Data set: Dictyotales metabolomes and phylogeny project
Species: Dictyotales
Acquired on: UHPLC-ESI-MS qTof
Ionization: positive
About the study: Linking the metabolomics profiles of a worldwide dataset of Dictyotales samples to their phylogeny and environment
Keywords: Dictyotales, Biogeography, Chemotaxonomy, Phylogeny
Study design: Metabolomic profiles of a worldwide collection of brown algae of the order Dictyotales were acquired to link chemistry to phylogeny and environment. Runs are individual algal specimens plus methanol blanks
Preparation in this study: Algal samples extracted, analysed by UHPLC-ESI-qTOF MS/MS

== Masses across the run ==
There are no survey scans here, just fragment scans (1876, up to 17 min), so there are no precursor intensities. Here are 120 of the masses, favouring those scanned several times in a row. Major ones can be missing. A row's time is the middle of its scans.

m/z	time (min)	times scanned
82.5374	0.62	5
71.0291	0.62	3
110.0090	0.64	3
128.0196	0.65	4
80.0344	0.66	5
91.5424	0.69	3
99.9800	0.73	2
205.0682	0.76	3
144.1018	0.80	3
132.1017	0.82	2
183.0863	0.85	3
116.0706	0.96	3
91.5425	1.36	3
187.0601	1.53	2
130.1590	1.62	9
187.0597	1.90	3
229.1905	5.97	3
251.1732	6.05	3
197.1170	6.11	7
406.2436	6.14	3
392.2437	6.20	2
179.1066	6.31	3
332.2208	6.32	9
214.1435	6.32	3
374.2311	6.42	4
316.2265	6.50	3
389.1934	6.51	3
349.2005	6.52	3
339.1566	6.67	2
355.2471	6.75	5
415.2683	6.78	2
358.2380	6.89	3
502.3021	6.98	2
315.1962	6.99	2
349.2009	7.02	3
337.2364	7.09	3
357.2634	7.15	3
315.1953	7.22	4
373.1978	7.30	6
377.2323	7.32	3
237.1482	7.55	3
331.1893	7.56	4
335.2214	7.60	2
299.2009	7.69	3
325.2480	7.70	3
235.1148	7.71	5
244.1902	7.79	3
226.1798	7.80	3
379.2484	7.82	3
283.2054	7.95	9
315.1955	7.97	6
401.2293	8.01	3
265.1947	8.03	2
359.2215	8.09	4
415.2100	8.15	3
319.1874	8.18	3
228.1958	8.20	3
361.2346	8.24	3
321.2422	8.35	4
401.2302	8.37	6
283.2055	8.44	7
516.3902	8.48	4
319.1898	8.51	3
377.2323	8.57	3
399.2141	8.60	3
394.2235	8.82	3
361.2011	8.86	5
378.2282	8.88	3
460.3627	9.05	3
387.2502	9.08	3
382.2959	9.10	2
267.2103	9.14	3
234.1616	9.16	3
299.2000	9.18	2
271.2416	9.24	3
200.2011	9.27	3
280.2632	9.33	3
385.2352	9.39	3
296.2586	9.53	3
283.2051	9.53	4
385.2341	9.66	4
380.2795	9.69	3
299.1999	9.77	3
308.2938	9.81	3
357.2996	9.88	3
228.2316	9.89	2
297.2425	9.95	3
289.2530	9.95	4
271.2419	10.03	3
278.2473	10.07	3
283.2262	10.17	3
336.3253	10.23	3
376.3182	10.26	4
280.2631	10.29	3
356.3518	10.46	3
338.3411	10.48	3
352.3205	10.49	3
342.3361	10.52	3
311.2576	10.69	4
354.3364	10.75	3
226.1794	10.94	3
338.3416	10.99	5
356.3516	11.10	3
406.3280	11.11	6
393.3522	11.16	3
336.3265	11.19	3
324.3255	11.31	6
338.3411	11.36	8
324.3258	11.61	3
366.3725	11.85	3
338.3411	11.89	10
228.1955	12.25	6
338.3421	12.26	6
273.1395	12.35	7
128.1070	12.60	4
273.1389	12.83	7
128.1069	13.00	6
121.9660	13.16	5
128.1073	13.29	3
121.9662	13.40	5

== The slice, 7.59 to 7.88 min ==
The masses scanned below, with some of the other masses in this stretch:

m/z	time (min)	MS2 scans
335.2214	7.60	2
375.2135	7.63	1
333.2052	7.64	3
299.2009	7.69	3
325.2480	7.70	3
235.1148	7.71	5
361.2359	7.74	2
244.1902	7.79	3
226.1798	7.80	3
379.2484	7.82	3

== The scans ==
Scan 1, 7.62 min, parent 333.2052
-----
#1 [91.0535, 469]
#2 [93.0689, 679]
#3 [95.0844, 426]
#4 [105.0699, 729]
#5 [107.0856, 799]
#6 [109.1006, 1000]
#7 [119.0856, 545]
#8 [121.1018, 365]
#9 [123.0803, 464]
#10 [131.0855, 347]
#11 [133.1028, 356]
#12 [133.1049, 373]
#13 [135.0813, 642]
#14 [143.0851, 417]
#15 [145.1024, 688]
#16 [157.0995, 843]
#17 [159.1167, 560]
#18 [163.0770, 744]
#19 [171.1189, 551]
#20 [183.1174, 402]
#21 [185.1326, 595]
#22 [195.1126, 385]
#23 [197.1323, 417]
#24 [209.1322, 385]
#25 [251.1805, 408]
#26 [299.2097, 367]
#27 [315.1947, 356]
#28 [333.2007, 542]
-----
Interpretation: Composition C20H29O4+; not identified further. Estimated probability 1.00.
Peaks: 91.0535 C7H7+ | 93.0689 C7H9+ | 105.0699 C8H9+ | 107.0856 C8H11+ | 109.1006 C8H13+ | 119.0856 C9H11+ | 121.1018 C9H13+ | 123.0803 C8H11O+ | 131.0855 C10H11+ | 135.0813 C9H11O+ | 143.0851 C11H11+ | 159.1167 C12H15+ | 183.1174 C14H15+ | 185.1326 C14H17+ | 197.1323 C15H17+ | 251.1805 C19H23+ | 315.1947 C20H27O3+

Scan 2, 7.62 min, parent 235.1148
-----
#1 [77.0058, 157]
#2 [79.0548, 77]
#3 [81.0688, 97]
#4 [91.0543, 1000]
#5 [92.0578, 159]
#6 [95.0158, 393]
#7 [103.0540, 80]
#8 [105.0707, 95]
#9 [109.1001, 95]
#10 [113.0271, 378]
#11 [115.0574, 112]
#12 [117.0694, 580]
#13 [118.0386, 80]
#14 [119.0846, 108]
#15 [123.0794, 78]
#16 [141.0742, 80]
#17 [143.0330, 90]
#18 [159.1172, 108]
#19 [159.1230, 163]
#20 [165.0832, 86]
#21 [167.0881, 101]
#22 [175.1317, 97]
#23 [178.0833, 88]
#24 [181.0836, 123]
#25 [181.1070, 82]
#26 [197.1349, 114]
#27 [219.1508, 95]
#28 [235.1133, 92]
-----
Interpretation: Neutral losses: 3 H2O to 181.0836. By mass alone: 159.1172 C12H15+, 119.0846 C9H11+, 117.0694 C9H9+, 105.0707 C8H9+, 103.0540 C8H7+, 91.0543 C7H7+, 79.0548 C6H7+. Possible markers: 91.0543 (benzyl or tropylium).

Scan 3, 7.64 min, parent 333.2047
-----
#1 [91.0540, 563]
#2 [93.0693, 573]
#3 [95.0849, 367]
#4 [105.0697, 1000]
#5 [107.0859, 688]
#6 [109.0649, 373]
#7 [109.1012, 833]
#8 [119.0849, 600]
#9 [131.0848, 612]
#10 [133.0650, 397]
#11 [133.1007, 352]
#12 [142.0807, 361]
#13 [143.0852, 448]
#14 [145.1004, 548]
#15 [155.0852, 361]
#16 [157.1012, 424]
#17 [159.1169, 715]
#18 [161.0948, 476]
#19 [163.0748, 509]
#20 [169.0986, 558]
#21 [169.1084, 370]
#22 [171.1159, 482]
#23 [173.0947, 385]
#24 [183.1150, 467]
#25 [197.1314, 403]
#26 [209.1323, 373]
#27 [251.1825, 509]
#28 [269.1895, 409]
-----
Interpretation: Ion C20H29O4+, likely [M+H]+ of C20H28O4; structure open. Estimated probability 0.84.
Peaks: 91.0540 C7H7+ | 93.0693 C7H9+ | 95.0849 C7H11+ | 105.0697 C8H9+ | 107.0859 C8H11+ | 109.0649 C7H9O+ | 109.1012 C8H13+ | 119.0849 C9H11+ | 131.0848 C10H11+ | 133.0650 C9H9O+ | 133.1007 C10H13+ | 143.0852 C11H11+ | 145.1004 C11H13+ | 155.0852 C12H11+ | 157.1012 C12H13+ | 159.1169 C12H15+ | 163.0748 C10H11O2+ | 171.1159 C13H15+ | 197.1314 C15H17+ | 269.1895 C19H25O+

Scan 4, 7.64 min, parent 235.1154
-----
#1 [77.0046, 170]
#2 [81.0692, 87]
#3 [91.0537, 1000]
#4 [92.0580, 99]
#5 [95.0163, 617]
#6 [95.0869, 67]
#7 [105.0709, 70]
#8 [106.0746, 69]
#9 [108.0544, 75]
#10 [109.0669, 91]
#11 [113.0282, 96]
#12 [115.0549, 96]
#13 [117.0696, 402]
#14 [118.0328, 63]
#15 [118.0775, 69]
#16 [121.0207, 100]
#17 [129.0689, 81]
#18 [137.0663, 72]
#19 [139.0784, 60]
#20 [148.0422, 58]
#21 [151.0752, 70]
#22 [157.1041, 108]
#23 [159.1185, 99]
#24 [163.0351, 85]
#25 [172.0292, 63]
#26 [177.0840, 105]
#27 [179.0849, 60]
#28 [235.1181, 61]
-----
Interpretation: By mass alone: 117.0696 C9H9+, 115.0549 C9H7+, 91.0537 C7H7+, 81.0692 C6H9+. Possible markers: 91.0537 (benzyl or tropylium).

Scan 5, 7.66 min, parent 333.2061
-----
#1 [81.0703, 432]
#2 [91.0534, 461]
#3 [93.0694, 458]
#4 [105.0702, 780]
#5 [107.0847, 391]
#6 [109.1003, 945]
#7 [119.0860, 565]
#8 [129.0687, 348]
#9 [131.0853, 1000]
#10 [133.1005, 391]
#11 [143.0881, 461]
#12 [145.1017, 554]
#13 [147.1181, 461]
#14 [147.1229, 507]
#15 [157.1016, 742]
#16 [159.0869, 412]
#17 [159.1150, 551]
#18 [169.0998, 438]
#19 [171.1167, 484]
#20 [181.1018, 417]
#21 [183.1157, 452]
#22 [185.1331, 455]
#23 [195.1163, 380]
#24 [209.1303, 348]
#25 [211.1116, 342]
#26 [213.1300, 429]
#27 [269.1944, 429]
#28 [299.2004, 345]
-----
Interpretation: Composition C20H29O4+; not identified further. Estimated probability 1.00.
Peaks: 81.0703 C6H9+ | 91.0534 C7H7+ | 93.0694 C7H9+ | 105.0702 C8H9+ | 107.0847 C8H11+ | 109.1003 C8H13+ | 119.0860 C9H11+ | 131.0853 C10H11+ | 133.1005 C10H13+ | 145.1017 C11H13+ | 157.1016 C12H13+ | 171.1167 C13H15+ | 181.1018 C14H13+ | 185.1331 C14H17+

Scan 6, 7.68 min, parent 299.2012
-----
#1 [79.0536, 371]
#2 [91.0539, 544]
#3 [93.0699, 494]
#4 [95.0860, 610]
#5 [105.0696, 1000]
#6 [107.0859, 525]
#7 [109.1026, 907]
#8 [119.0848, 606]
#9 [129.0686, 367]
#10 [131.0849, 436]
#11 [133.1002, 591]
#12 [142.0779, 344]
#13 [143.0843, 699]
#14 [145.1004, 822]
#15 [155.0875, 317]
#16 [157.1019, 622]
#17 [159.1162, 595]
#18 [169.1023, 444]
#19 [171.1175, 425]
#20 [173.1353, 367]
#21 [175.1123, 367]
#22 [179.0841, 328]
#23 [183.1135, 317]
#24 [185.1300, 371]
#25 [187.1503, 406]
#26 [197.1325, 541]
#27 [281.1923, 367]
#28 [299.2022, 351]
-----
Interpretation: Composition C20H27O2+; not identified further. Estimated probability 0.97.
Peaks: 79.0536 C6H7+ | 91.0539 C7H7+ | 93.0699 C7H9+ | 95.0860 C7H11+ | 105.0696 C8H9+ | 107.0859 C8H11+ | 119.0848 C9H11+ | 131.0849 C10H11+ | 133.1002 C10H13+ | 142.0779 C11H10+• | 145.1004 C11H13+ | 157.1019 C12H13+ | 159.1162 C12H15+ | 171.1175 C13H15+ | 175.1123 C12H15O+ | 197.1325 C15H17+ | 299.2022 precursor

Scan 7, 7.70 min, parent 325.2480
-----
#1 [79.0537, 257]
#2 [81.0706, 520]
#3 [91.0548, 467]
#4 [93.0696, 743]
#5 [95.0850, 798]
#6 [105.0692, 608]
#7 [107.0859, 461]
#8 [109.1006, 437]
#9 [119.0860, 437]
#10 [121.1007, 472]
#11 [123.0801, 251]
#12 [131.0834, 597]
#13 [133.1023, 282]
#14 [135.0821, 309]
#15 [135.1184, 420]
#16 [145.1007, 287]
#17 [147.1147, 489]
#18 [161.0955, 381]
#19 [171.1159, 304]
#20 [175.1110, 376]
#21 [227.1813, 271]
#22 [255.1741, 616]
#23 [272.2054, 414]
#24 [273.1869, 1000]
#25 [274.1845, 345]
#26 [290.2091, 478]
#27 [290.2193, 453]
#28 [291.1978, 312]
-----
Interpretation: Ion formula probably C18H33N2O3+. Estimated probability 0.59.
Peaks: 79.0537 C6H7+ | 81.0706 C6H9+ | 91.0548 C7H7+ | 93.0696 C7H9+ | 95.0850 C7H11+ | 105.0692 C8H9+ | 107.0859 C8H11+ | 109.1006 C8H13+ | 119.0860 C9H11+ | 121.1007 C9H13+ | 123.0801 C8H11O+ | 145.1007 C11H13+ | 161.0955 C11H13O+ | 171.1159 C13H15+ | 175.1110 C12H15O+

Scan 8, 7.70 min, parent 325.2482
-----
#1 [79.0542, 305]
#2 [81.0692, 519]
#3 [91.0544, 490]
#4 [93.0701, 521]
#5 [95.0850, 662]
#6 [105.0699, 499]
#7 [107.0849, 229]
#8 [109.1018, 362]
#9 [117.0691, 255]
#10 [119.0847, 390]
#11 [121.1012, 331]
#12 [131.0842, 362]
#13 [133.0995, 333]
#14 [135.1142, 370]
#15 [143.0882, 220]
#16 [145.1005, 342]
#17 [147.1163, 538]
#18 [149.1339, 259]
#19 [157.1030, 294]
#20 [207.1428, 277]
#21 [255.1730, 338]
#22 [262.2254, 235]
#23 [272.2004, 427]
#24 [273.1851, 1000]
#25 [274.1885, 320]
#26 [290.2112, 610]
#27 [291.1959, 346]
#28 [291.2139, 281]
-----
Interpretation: Tentative formulas, best first: C18H33N2O3+ 0.77. If right, neutral C18H32N2O3, [M+H]+. Under C18H33N2O3+: assigned product ions: 290.2112 C18H28NO2+, 272.2004 C18H26NO+, 147.1163 C11H15+, 145.1005 C11H13+, 121.1012 C9H13+, 119.0847 C9H11+, 117.0691 C9H9+, 109.1018 C8H13+, 107.0849 C8H11+, 105.0699 C8H9+, 95.0850 C7H11+, 93.0701 C7H9+, 91.0544 C7H7+, 81.0692 C6H9+, 79.0542 C6H7+. Neutral losses: H2O + NH3 to 290.2112.

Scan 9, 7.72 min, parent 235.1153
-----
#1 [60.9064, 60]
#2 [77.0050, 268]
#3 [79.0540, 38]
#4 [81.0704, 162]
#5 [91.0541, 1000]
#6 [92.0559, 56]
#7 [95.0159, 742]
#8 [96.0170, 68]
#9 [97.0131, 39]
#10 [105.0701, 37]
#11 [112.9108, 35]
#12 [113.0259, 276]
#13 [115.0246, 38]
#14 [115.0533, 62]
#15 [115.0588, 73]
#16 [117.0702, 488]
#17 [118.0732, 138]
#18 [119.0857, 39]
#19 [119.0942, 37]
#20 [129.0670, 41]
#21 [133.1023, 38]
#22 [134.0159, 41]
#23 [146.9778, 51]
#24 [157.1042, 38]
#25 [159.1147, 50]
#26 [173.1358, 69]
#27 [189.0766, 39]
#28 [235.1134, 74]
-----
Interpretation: By mass alone: 117.0702 C9H9+, 115.0533 C9H7+, 91.0541 C7H7+, 81.0704 C6H9+. Possible markers: 91.0541 (benzyl or tropylium).

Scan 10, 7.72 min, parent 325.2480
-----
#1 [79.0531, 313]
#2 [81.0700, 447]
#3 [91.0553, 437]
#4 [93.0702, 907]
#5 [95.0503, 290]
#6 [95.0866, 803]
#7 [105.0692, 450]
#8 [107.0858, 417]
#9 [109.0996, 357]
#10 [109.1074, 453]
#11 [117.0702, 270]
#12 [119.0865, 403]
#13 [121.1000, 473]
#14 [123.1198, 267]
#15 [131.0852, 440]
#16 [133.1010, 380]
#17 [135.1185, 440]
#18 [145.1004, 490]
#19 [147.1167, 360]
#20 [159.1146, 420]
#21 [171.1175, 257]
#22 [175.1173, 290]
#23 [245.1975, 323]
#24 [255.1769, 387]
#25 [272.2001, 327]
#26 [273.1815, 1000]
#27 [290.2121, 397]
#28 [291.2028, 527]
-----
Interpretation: Neutral losses: H2O + NH3 to 290.2121. By mass alone: 147.1167 C11H15+, 145.1004 C11H13+, 133.1010 C10H13+, 131.0852 C10H11+, 117.0702 C9H9+, 107.0858 C8H11+, 105.0692 C8H9+, 93.0702 C7H9+, 81.0700 C6H9+.

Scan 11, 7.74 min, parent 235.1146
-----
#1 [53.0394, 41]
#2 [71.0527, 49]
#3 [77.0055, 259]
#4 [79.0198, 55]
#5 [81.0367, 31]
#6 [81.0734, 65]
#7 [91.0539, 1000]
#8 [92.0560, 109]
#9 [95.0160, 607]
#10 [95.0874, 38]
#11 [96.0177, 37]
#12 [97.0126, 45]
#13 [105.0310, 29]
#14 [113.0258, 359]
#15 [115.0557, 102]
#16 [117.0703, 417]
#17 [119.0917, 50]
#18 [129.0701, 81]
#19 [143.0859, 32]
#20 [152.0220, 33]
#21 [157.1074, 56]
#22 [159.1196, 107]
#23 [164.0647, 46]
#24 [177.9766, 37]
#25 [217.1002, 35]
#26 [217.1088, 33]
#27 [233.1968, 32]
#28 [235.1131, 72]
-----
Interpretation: By mass alone: 157.1074 C6H13N4O+, 129.0701 C10H9+, 117.0703 C9H9+, 91.0539 C7H7+. Possible markers: 91.0539 (benzyl or tropylium).

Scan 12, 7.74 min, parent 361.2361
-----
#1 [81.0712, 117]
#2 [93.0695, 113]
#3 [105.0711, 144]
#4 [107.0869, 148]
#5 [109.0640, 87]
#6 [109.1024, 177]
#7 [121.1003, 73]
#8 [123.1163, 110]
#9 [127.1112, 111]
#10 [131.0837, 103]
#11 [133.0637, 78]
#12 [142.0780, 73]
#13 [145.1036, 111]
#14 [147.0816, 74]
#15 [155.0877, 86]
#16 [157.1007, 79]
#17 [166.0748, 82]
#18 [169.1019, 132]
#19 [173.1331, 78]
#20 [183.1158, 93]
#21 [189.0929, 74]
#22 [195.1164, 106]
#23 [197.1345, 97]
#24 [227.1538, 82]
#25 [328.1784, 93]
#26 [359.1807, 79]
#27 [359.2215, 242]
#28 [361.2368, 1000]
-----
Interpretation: Composition C22H33O4+; not identified further.

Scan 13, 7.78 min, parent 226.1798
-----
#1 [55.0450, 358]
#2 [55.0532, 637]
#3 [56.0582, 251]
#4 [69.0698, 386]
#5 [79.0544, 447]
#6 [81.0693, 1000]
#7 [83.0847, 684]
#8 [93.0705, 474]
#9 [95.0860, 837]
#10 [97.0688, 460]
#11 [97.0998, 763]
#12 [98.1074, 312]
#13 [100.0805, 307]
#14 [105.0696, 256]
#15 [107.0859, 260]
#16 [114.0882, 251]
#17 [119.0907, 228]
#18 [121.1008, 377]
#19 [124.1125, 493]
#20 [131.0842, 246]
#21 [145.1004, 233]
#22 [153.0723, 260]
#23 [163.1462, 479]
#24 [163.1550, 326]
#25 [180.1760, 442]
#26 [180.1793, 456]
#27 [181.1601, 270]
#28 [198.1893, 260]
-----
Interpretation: Composition C13H24NO2+; not identified further.

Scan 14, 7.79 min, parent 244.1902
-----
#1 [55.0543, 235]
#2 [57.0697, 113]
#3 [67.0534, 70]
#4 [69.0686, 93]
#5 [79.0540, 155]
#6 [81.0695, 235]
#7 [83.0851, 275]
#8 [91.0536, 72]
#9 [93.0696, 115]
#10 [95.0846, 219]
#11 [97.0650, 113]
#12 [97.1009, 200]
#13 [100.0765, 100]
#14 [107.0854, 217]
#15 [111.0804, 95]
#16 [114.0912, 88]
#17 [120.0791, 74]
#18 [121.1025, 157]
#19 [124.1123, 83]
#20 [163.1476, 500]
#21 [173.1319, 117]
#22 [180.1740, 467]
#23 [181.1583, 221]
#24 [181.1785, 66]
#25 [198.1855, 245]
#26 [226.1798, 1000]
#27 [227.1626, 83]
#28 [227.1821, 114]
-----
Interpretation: Composition C13H26NO3+; not identified further. Estimated probability 1.00.
Peaks: 55.0543 C4H7+ | 57.0697 C4H9+ | 67.0534 C5H7+ | 79.0540 C6H7+ | 81.0695 C6H9+ | 83.0851 C6H11+ | 91.0536 C7H7+ | 93.0696 C7H9+ | 95.0846 C7H11+ | 97.0650 C6H9O+ | 97.1009 C7H13+ | 100.0765 C5H10NO+ | 107.0854 C8H11+ | 111.0804 C7H11O+ | 114.0912 C6H12NO+ | 124.1123 C8H14N+ | 163.1476 C12H19+ | 173.1319 C13H17+ | 180.1740 C12H22N+ | 181.1583 C12H21O+ | 198.1855 C12H24NO+ | 226.1798 C13H24NO2+

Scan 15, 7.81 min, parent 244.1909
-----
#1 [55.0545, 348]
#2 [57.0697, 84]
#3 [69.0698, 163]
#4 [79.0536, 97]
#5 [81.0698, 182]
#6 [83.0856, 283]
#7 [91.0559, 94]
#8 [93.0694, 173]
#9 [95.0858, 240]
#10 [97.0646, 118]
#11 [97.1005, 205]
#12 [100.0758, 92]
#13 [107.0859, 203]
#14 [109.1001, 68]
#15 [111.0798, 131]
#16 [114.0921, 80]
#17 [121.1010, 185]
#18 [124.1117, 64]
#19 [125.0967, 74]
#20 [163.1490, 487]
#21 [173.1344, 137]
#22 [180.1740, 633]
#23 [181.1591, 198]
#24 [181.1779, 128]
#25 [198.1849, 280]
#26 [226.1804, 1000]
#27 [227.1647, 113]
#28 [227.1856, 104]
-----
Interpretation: Composition C13H26NO3+; not identified further. Estimated probability 1.00. Likely class: Fatty Acyls.
Peaks: 55.0545 C4H7+ | 57.0697 C4H9+ | 69.0698 C5H9+ | 79.0536 C6H7+ | 81.0698 C6H9+ | 83.0856 C6H11+ | 93.0694 C7H9+ | 95.0858 C7H11+ | 97.0646 C6H9O+ | 97.1005 C7H13+ | 100.0758 C5H10NO+ | 107.0859 C8H11+ | 111.0798 C7H11O+ | 114.0921 C6H12NO+ | 121.1010 C9H13+ | 124.1117 C8H14N+ | 125.0967 C8H13O+ | 163.1490 C12H19+ | 180.1740 C12H22N+ | 181.1591 C12H21O+ | 198.1849 C12H24NO+ | 226.1804 C13H24NO2+ | 227.1647 C13H23O3+

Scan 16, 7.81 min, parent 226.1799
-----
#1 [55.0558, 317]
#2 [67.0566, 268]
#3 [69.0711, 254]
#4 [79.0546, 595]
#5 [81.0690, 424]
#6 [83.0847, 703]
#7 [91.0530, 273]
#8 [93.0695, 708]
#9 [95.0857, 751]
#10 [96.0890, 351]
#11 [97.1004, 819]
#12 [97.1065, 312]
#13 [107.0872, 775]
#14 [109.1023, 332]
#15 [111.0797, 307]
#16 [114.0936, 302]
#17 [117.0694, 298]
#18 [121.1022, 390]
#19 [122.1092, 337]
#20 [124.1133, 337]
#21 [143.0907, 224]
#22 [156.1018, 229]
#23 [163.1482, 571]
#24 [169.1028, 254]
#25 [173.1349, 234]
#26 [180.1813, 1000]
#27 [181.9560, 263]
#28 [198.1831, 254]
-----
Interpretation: By mass alone: 163.1482 C12H19+, 97.1004 C7H13+, 95.0857 C7H11+, 93.0695 C7H9+, 83.0847 C6H11+, 81.0690 C6H9+, 79.0546 C6H7+.

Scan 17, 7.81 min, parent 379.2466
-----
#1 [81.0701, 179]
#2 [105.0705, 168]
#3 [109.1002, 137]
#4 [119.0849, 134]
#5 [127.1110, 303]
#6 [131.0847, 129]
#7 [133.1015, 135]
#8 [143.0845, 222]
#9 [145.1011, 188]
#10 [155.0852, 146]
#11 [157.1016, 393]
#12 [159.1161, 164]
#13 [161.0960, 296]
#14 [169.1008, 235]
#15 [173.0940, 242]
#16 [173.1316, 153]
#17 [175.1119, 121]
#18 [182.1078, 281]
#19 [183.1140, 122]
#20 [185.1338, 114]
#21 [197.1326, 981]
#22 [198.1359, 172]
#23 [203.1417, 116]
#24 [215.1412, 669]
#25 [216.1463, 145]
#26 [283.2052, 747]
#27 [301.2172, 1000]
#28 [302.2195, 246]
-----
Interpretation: Ion C22H35O5+, likely [M+H]+ of C22H34O5; structure open. Estimated probability 0.78.
Peaks: 81.0701 C6H9+ | 105.0705 C8H9+ | 109.1002 C8H13+ | 119.0849 C9H11+ | 127.1110 C8H15O+ | 131.0847 C10H11+ | 133.1015 C10H13+ | 145.1011 C11H13+ | 155.0852 C12H11+ | 157.1016 C12H13+ | 159.1161 C12H15+ | 161.0960 C11H13O+ | 169.1008 C13H13+ | 173.1316 C13H17+ | 175.1119 C12H15O+ | 197.1326 C15H17+ | 283.2052 C20H27O+ | 301.2172 C20H29O2+

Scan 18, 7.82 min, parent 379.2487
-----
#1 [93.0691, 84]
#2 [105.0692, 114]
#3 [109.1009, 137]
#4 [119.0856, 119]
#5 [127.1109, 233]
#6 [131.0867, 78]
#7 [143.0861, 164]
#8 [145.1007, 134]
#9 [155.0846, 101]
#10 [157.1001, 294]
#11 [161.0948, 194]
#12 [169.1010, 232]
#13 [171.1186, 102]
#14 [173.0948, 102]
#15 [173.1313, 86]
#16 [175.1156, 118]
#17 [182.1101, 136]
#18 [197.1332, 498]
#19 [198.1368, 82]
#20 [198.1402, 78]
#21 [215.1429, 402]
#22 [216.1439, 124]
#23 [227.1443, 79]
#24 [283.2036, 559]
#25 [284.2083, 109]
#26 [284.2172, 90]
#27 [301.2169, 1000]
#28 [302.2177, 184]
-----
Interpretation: Ion C22H35O5+, likely [M+H]+ of C22H34O5; structure open. Estimated probability 0.78.
Peaks: 93.0691 C7H9+ | 105.0692 C8H9+ | 109.1009 C8H13+ | 119.0856 C9H11+ | 127.1109 C8H15O+ | 143.0861 C11H11+ | 145.1007 C11H13+ | 155.0846 C12H11+ | 169.1010 C13H13+ | 197.1332 C15H17+ | 215.1429 C15H19O+ | 301.2169 C20H29O2+

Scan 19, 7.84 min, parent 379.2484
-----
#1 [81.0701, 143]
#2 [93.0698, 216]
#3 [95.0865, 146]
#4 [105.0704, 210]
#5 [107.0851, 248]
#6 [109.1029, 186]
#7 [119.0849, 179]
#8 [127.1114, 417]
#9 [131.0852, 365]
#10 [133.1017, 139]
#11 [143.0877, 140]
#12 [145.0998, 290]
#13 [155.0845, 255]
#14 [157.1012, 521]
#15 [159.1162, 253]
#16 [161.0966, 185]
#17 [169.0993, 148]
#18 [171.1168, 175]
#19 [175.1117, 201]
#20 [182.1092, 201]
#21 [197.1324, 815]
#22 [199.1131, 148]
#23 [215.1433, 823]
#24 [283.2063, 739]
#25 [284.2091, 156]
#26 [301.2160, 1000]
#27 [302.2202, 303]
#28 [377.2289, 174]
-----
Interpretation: Ion C22H35O5+, likely [M+H]+ of C22H34O5; structure open. Estimated probability 0.78.
Peaks: 81.0701 C6H9+ | 93.0698 C7H9+ | 105.0704 C8H9+ | 107.0851 C8H11+ | 119.0849 C9H11+ | 127.1114 C8H15O+ | 131.0852 C10H11+ | 133.1017 C10H13+ | 155.0845 C12H11+ | 157.1012 C12H13+ | 159.1162 C12H15+ | 161.0966 C11H13O+ | 171.1168 C13H15+ | 175.1117 C12H15O+ | 182.1092 C14H14+• | 197.1324 C15H17+ | 215.1433 C15H19O+ | 283.2063 C20H27O+ | 301.2160 C20H29O2+

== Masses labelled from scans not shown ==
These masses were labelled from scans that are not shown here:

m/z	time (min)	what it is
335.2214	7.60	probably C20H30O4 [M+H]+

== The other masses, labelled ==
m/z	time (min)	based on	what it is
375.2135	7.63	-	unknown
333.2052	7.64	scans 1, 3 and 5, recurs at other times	probably C20H28O4 [M+H]+ (perhaps background, or a peak's tail)
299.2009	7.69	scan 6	C20H27O2+
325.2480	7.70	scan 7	tentatively C18H33N2O3+
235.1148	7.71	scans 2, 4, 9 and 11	unknown
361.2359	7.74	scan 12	probably C22H33O4+
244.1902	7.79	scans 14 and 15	C13H26NO3+
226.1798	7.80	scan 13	probably C13H24NO2+
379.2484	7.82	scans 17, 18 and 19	probably C22H34O5 [M+H]+